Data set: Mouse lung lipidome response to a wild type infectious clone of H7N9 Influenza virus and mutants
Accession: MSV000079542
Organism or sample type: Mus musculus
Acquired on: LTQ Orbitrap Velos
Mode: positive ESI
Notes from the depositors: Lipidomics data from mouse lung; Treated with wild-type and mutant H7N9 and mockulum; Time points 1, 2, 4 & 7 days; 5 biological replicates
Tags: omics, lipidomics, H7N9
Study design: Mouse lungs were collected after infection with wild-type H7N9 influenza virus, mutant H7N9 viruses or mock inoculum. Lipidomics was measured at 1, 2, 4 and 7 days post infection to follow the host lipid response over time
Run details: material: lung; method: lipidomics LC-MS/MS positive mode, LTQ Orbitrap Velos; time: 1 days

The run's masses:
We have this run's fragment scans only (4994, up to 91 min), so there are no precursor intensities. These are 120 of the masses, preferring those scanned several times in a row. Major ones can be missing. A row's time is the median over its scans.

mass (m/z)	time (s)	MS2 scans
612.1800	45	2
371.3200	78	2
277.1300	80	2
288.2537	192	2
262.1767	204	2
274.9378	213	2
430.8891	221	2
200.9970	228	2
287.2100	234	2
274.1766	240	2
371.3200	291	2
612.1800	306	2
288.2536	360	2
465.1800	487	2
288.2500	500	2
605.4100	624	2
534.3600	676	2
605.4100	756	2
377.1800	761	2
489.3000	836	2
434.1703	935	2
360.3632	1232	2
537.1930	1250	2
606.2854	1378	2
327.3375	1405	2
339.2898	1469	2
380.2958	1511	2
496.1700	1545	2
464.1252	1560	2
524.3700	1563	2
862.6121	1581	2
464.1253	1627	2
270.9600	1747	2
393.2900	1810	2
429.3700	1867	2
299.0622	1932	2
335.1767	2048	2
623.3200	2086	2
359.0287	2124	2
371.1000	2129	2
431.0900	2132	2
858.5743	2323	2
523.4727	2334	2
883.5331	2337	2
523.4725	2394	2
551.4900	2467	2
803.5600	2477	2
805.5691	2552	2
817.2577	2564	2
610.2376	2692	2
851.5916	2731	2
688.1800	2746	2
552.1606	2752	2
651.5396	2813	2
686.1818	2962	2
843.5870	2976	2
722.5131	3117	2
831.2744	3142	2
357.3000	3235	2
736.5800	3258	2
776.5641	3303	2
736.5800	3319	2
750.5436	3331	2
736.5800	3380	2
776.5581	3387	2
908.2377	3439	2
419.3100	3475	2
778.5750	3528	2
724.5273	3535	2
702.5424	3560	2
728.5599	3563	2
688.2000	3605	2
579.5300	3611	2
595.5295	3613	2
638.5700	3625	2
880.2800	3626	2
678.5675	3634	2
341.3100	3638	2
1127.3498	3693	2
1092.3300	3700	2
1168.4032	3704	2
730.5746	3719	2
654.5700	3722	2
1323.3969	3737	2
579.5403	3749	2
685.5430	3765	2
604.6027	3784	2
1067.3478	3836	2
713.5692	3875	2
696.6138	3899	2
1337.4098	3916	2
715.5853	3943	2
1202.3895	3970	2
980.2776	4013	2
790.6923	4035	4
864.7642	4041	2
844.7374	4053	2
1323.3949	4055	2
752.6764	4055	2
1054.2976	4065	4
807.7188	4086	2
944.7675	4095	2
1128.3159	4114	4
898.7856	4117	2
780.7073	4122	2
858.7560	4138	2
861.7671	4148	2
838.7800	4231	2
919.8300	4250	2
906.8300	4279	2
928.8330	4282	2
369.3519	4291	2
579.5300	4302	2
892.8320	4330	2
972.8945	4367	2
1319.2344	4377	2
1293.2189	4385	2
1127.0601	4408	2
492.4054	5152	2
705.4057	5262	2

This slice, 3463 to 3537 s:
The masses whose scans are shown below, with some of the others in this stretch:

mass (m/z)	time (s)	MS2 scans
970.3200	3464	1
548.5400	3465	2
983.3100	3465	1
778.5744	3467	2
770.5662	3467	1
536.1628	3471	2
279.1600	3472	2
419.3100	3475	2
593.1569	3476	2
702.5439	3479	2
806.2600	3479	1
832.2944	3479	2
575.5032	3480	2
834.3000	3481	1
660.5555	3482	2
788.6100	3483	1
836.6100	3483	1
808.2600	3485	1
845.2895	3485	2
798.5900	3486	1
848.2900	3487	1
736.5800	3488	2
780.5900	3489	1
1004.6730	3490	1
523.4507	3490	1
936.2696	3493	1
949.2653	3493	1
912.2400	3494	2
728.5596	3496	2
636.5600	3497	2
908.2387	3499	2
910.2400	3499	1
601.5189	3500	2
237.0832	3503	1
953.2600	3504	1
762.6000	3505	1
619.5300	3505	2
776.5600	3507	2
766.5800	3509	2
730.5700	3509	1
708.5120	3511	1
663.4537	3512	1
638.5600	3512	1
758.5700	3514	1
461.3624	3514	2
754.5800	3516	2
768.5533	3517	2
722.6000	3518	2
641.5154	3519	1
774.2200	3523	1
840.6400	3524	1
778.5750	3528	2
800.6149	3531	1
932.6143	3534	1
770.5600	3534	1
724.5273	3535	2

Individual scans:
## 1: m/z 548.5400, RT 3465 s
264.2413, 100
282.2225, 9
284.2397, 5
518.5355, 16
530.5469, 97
Ion formula C36H70NO2+; adduct and structure open. This scan alone may not settle the call. Some main peaks are unassigned, so the spectrum may be mixed.

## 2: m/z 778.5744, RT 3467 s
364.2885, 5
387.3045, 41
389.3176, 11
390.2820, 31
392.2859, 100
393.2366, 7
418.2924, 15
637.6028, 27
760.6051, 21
Ion formula probably C45H81NO7P+. This scan alone may not settle the call. Estimated probability 0.71.
Peaks:
- m/z 389.3176 C22H46O3P+

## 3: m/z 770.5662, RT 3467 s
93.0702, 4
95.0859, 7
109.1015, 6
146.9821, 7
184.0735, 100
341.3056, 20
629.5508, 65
Ion formula probably C43H81NO8P+. Estimated probability 0.89. Class: Glycerophospholipids. This scan alone may not settle the call.
Peaks:
- m/z 629.5508 C41H73O4+
- m/z 341.3056 C21H41O3+
- m/z 184.0735 C5H15NO4P+
- m/z 109.1015 C8H13+
- m/z 95.0859 C7H11+
- m/z 93.0702 C7H9+

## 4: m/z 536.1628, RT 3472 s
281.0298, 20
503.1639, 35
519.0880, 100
Reads as siloxane background ion. This scan alone may not settle the call. Estimated probability 0.93.

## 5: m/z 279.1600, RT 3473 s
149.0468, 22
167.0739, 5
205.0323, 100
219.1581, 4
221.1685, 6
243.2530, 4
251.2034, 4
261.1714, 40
Ion formula C16H23O4+; adduct and structure open. This scan alone may not settle the call. Some main peaks are unassigned, so the spectrum may be mixed.

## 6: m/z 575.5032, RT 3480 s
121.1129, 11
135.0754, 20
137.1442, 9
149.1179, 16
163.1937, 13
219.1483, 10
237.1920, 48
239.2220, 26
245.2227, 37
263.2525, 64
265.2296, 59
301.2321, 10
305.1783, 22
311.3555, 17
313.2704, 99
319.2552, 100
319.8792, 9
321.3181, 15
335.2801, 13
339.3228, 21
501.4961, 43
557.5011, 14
Ion formula probably C37H67O4+. Some main peaks are unassigned, so the spectrum may be mixed.

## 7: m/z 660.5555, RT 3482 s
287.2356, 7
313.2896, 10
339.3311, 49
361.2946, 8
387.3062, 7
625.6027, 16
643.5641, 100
Ion formula probably C41H74NO5+. Some main peaks are unassigned, so the spectrum may be mixed.

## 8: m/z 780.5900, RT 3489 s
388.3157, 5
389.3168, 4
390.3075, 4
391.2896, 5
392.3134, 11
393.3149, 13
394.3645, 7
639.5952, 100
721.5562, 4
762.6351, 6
Ion formula probably C45H83NO7P+.

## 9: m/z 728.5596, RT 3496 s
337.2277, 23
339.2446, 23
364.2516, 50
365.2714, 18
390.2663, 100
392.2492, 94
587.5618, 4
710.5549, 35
Ion formula probably C41H79NO7P+. Estimated probability 0.57.
Peaks:
- m/z 390.2663 C23H36NO4+
- m/z 365.2714 C25H35NO+•

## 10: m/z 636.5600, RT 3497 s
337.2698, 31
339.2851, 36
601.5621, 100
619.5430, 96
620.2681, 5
Reads as inorganic or metal-containing ion. This scan alone may not settle the call. Estimated probability 0.73.

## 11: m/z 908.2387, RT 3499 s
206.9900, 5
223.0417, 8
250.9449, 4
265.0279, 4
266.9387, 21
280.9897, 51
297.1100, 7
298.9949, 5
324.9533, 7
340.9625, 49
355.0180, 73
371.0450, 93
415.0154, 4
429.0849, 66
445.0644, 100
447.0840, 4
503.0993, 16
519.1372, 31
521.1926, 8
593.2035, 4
Reads as siloxane background ion. This scan alone may not settle the call. Estimated probability 0.93.

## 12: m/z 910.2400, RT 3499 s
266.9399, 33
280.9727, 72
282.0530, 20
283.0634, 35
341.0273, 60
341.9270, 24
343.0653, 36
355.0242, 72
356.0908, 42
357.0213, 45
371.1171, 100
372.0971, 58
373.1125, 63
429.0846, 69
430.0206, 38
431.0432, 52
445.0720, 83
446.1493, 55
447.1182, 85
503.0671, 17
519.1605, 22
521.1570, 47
Reads as siloxane background ion. This scan alone may not settle the call. Estimated probability 0.93.

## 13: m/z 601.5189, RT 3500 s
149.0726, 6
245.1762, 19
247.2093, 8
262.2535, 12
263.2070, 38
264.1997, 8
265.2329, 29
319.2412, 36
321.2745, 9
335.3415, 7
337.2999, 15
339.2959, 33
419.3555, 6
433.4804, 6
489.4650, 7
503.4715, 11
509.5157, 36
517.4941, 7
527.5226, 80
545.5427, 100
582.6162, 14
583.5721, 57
Ion formula probably C39H69O4+. This scan alone may not settle the call. Some main peaks are unassigned, so the spectrum may be mixed.

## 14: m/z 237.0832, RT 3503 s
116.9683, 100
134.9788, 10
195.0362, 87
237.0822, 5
Reads as inorganic or metal-containing ion. Estimated probability 0.93.

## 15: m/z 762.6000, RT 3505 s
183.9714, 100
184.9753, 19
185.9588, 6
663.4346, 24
Ion formula probably C42H85NO8P+. Some main peaks are unassigned, so the spectrum may be mixed.

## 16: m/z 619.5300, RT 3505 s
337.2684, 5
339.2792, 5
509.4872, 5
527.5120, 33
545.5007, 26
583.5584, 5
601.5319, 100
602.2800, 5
Ion formula C39H71O5+; adduct and structure open. This scan alone may not settle the call. Some main peaks are unassigned, so the spectrum may be mixed.

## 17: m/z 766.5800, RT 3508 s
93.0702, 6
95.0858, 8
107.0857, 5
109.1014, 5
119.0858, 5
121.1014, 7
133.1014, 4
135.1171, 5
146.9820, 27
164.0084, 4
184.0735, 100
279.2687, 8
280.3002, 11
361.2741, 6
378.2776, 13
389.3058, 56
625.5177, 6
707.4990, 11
Low-mass fragments fit 135.1171 C10H15+, 121.1014 C9H13+, 119.0858 C9H11+, 109.1014 C8H13+, 107.0857 C8H11+, 95.0858 C7H11+, 93.0702 C7H9+. Formula: undetermined. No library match.

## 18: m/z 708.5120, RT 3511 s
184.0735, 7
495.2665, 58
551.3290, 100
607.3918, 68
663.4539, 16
Mass differences fit C2H7N to 663.4539. Tentative formulas, best first: C44H71NO4P+, score 0.12. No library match.

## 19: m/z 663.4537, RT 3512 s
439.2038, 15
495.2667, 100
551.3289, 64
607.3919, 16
Likely Tris(2,4-di-tert-butylphenyl)phosphate, CC(C)(C)c1ccc(OP(=O)(Oc2ccc(C(C)(C)C)cc2C(C)(C)C)Oc2ccc(C(C)(C)C)cc2C(C)(C)C)c(C(C)(C)C)c1 (C42H63O4P, [M+H]+). Estimated probability 0.80. Class: Organic phosphoric acids and derivatives.
Chance of each structure for C42H63O4P [M+H]+:
- Tris(2,4-di-tert-butylphenyl)phosphate, CC(C)(C)c1ccc(OP(=O)(Oc2ccc(C(C)(C)C)cc2C(C)(C)C)Oc2ccc(C(C)(C)C)cc2C(C)(C)C)c(C(C)(C)C)c1 (0.80)
- tris(3,5-ditert-butylphenyl) phosphate, CC(C)(C)c1cc(OP(=O)(Oc2cc(C(C)(C)C)cc(C(C)(C)C)c2)Oc2cc(C(C)(C)C)cc(C(C)(C)C)c2)cc(C(C)(C)C)c1 (0.04)
- not listed (0.16)
Peaks:
- m/z 607.3919 C38H56O4P+
- m/z 551.3289 C34H48O4P+
- m/z 495.2667 C30H40O4P+
- m/z 439.2038 C26H32O4P+

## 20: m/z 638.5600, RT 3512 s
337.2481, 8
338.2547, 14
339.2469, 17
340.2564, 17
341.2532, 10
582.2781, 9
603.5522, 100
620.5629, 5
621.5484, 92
Reads as inorganic or metal-containing ion. This scan alone may not settle the call. Estimated probability 0.73.

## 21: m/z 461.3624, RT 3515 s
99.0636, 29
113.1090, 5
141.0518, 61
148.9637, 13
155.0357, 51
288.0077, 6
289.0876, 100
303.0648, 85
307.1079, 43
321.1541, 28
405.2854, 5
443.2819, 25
Ion formula probably C29H49O4+. This scan alone may not settle the call. Some main peaks are unassigned, so the spectrum may be mixed.

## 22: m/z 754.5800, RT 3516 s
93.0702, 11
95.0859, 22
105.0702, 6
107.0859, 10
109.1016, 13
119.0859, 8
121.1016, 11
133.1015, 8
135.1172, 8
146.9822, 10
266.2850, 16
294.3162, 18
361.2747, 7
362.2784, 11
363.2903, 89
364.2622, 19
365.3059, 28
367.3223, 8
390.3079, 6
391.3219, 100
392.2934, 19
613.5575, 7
Low-mass fragments fit 135.1172 C10H15+, 133.1015 C10H13+, 121.1016 C9H13+, 119.0859 C9H11+, 109.1016 C8H13+, 107.0859 C8H11+, 105.0702 C8H9+, 95.0859 C7H11+, 93.0702 C7H9+. Tentative formulas, best first: C43H80NO9+, score 0.36; C41H81NNaO9+, score 0.31. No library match.

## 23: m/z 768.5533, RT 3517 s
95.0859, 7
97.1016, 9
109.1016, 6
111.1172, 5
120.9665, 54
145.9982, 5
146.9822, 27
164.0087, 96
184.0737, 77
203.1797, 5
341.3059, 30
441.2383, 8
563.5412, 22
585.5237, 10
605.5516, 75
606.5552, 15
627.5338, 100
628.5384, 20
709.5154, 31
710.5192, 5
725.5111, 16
Ion formula C41H80NNaO8P+; adduct and structure open. Estimated probability 0.97. Class: Glycerophospholipids.
Peaks:
- m/z 725.5111 C39H75NaO8P+
- m/z 627.5338 C39H72NaO4+
- m/z 563.5412 C37H71O3+
- m/z 441.2383 C21H39NaO6P+
- m/z 341.3059 C21H41O3+
- m/z 203.1797 C15H23+
- m/z 164.0087 C2H8NNaO4P+
- m/z 146.9822 C2H5NaO4P+
- m/z 145.9982 C2H6NNaO3P+
- m/z 111.1172 C8H15+
- m/z 109.1016 C8H13+
- m/z 97.1016 C7H13+
- m/z 95.0859 C7H11+

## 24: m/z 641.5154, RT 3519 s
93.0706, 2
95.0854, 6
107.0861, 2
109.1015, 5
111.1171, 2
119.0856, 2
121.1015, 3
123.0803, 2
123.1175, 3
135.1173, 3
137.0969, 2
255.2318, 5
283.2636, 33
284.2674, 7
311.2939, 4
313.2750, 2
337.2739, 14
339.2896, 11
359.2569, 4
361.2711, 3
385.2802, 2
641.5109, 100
C39H70NaO5+; most likely C39H70O5 as [M+Na]+. No structure assigned. Estimated probability 0.74. Class: Glycerolipids.
Peaks:
- m/z 641.5109 precursor
- m/z 361.2711 C21H38NaO3+
- m/z 359.2569 C21H36NaO3+
- m/z 339.2896 C21H39O3+
- m/z 337.2739 C21H37O3+
- m/z 313.2750 C19H37O3+
- m/z 311.2939 C20H39O2+
- m/z 283.2636 C18H35O2+
- m/z 255.2318 C16H31O2+
- m/z 137.0969 C9H13O+
- m/z 135.1173 C10H15+
- m/z 123.1175 C9H15+
- m/z 123.0803 C8H11O+
- m/z 121.1015 C9H13+
- m/z 119.0856 C9H11+
- m/z 111.1171 C8H15+
- m/z 109.1015 C8H13+
- m/z 107.0861 C8H11+
- m/z 95.0854 C7H11+
- m/z 93.0706 C7H9+

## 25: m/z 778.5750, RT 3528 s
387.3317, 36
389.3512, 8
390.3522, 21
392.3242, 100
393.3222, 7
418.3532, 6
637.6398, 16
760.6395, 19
Ion formula probably C45H81NO7P+. Some main peaks are unassigned, so the spectrum may be mixed.

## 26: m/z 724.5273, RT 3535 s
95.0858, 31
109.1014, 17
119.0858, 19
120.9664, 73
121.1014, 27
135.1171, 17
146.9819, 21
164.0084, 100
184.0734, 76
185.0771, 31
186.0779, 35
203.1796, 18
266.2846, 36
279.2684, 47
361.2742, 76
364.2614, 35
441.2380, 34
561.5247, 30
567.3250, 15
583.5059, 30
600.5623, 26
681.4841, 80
Ion formula C39H76NNaO7P+; adduct and structure open. Estimated probability 0.96. Class: Glycerophospholipids.
Peaks:
- m/z 681.4841 C37H71NaO7P+
- m/z 583.5059 C37H68NaO3+
- m/z 441.2380 C21H39NaO6P+
- m/z 361.2742 C23H37O3+
- m/z 279.2684 C19H35O+
- m/z 266.2846 C18H36N+
- m/z 203.1796 C15H23+
- m/z 164.0084 C2H8NNaO4P+
- m/z 146.9819 C2H5NaO4P+
- m/z 135.1171 C10H15+
- m/z 121.1014 C9H13+
- m/z 119.0858 C9H11+
- m/z 109.1014 C8H13+
- m/z 95.0858 C7H11+

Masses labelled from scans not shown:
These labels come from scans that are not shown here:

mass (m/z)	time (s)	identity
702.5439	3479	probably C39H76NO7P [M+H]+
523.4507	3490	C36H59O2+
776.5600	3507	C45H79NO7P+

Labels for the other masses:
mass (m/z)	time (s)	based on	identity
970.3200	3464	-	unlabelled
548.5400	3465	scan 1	probably C36H70NO2+ (the spectrum may be mixed)
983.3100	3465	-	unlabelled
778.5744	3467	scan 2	tentatively C45H81NO7P+
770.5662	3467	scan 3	tentatively C43H81NO8P+
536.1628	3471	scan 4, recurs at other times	probably a siloxane background ion (perhaps background, or a peak's tail)
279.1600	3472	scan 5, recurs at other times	probably C16H23O4+ (the spectrum may be mixed) (perhaps background, or a peak's tail)
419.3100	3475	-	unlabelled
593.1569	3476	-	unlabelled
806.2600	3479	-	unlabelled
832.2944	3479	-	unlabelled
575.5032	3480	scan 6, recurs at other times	tentatively C37H67O4+ (the spectrum may be mixed) (perhaps background, or a peak's tail)
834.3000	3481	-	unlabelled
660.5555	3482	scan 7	tentatively C41H74NO5+ (the spectrum may be mixed)
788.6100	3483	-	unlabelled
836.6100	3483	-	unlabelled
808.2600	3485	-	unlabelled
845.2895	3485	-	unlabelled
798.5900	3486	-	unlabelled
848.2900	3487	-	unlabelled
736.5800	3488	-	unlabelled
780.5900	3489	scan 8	tentatively C45H83NO7P+
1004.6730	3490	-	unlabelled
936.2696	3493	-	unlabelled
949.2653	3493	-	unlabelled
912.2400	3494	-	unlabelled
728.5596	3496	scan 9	tentatively C41H79NO7P+
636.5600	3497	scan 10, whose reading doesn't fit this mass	unlabelled
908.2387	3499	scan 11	probably a siloxane background ion
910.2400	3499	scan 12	probably a siloxane background ion
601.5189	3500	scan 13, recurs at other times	tentatively C39H69O4+ (the spectrum may be mixed) (perhaps background, or a peak's tail)
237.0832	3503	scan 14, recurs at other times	probably an inorganic or metal-containing ion (perhaps background, or a peak's tail)
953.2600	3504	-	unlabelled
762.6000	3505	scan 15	tentatively C42H85NO8P+ (the spectrum may be mixed)
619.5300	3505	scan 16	probably C39H71O5+ (the spectrum may be mixed)
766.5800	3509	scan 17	unlabelled
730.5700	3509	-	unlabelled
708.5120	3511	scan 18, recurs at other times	unlabelled (perhaps background, or a peak's tail)
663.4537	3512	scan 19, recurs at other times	likely Tris(2,4-di-tert-butylphenyl)phosphate, C42H63O4P [M+H]+, usually a lab contaminant (perhaps background, or a peak's tail)
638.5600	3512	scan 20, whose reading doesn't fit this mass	unlabelled
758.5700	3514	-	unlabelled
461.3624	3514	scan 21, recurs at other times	tentatively C29H49O4+ (the spectrum may be mixed) (perhaps background, or a peak's tail)
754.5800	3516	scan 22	unlabelled
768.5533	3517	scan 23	C41H80NNaO8P+
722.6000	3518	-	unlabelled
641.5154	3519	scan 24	probably C39H70O5 [M+Na]+
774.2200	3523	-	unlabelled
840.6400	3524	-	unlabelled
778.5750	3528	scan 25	tentatively C45H81NO7P+ (the spectrum may be mixed)
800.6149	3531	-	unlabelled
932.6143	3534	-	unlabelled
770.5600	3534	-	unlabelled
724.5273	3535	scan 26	C39H76NNaO7P+